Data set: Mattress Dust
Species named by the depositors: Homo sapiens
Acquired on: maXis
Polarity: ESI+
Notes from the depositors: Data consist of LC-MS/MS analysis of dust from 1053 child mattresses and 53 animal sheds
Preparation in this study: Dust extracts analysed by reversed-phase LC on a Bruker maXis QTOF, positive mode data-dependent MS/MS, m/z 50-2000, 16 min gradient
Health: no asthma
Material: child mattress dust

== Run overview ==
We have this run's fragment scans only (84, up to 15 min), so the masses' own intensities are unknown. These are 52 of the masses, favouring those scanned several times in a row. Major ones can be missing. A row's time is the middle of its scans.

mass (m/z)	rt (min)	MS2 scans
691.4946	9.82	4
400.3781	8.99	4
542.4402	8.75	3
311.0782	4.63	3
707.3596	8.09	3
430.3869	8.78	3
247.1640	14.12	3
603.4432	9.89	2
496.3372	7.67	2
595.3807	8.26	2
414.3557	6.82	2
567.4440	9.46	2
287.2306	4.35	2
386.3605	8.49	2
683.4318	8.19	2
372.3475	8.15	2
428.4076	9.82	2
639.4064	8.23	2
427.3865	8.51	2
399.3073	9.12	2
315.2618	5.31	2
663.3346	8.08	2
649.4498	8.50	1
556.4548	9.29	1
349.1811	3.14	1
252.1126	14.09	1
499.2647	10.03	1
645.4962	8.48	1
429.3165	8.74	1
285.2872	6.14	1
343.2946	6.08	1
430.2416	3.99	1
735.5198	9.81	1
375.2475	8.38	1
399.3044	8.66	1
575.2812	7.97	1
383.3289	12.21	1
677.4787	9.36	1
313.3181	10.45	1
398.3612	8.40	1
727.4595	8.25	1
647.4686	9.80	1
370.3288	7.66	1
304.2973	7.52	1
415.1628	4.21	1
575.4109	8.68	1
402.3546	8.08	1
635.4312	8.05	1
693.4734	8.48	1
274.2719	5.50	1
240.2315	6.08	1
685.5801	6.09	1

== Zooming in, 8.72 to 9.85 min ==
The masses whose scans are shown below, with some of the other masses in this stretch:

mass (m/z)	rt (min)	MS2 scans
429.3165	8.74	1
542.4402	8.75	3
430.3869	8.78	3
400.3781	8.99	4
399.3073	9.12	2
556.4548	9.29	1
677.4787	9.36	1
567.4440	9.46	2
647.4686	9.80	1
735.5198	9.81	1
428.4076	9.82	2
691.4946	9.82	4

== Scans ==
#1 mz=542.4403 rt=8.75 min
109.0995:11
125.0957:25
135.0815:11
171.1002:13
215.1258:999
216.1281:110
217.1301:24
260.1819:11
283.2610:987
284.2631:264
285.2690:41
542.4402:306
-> Tentative composition C31H60NO6+.
Fragment ions:
215.1258 = C11H19O4+
283.2610 = C18H35O2+
542.4402 = C31H60NO6+ (precursor)
Ranked candidates for C31H60NO6 [M]+:
CCCCCCCCCCCCCCCC(=O)OCC[N+](C)(C)CCOC(=O)CCCCCCCC(=O)O (in silico) 0.15
other 0.85

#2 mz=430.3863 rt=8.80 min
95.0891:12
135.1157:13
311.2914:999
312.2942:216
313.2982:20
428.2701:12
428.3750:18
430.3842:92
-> [M]+ of C25H52NO4; a weak lead is bis(2-hydroxyethyl)-methyl-(2-octadecanoyloxyethyl)azanium, CCCCCCCCCCCCCCCCCC(=O)OCC[N+](C)(CCO)CCO or something close to it.
Fragment ions:
311.2914 = C20H39O2+
430.3842 = C25H52NO4+ (precursor)

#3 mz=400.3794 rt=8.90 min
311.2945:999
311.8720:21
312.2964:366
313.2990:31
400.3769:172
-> [M]+ of C24H50NO3; a weak lead is 2-hydroxyethyl-dimethyl-(2-octadecanoyloxyethyl)azanium, CCCCCCCCCCCCCCCCCC(=O)OCC[N+](C)(C)CCO or something close to it.
Fragment ions:
311.2945 = C20H39O2+ (C4H11NO lost)
400.3769 = C24H50NO3+ (precursor)

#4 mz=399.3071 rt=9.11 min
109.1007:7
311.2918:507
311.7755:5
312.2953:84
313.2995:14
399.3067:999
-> [M+Na]+ of C21H44O5; a weak lead is 2-[2-[2-(2-tridecan-7-yloxyethoxy)ethoxy]ethoxy]ethanol, CCCCCCC(CCCCCC)OCCOCCOCCOCCO or something close to it. Likely class: Organooxygen compounds. Another ion of the same compound would help confirm this.
Fragment ions:
311.2918 = C20H39O2+
399.3067 = C21H44NaO5+ (precursor)

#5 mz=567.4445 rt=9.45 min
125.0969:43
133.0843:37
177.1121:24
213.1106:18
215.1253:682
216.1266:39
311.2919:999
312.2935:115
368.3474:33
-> Likely formula C30H62O9 ([M+H]+, ion C30H63O9+). Likely class: Organooxygen compounds. A better scan would help confirm this.
Fragment ions:
125.0969 = C8H13O+
215.1253 = C11H19O4+
311.2919 = C20H39O2+
Ranked candidates for C30H62O9 [M+H]+:
CCCCCCCCCCCCCCOCCOCCOCCOCCOCCOCCOCCOCCO 0.39
other 0.61

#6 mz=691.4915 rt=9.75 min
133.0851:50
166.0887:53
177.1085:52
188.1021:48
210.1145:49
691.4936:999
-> Tentative composition C35H72NaO11+. Another ion of the same compound would help confirm this.

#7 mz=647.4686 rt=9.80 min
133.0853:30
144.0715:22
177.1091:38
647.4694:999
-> Tentative composition C33H68NaO10+. A better scan would help confirm this.

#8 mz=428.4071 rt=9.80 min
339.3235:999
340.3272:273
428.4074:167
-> Likely formula C26H54NO3 ([M]+, ion C26H54NO3+).
Fragment ions:
339.3235 = C22H43O2+ (C4H11NO lost)
428.4074 = C26H54NO3+ (precursor)
Ranked candidates for C26H54NO3 [M]+:
CCCCCCCCCCCCCCCCCCCC(=O)OCC[N+](C)(C)CCO (in silico) 0.17
other 0.83

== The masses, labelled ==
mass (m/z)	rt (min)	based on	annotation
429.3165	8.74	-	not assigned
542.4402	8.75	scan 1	tentatively C31H60NO6+
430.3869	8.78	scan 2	tentatively bis(2-hydroxyethyl)-methyl-(2-octadecanoyloxyethyl)azanium or an isomer, C25H52NO4 [M]+, usually a lab contaminant
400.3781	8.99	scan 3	tentatively 2-hydroxyethyl-dimethyl-(2-octadecanoyloxyethyl)azanium or an isomer, C24H50NO3 [M]+, usually a lab contaminant
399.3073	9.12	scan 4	tentatively 2-[2-[2-(2-tridecan-7-yloxyethoxy)ethoxy]ethoxy]ethanol or an isomer, C21H44O5 [M+Na]+, usually a lab contaminant
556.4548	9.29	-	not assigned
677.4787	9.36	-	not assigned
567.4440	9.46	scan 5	probably C30H62O9 [M+H]+
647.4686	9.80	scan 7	tentatively C33H68NaO10+
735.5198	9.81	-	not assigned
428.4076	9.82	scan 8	probably C26H54NO3 [M]+
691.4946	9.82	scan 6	tentatively C35H72NaO11+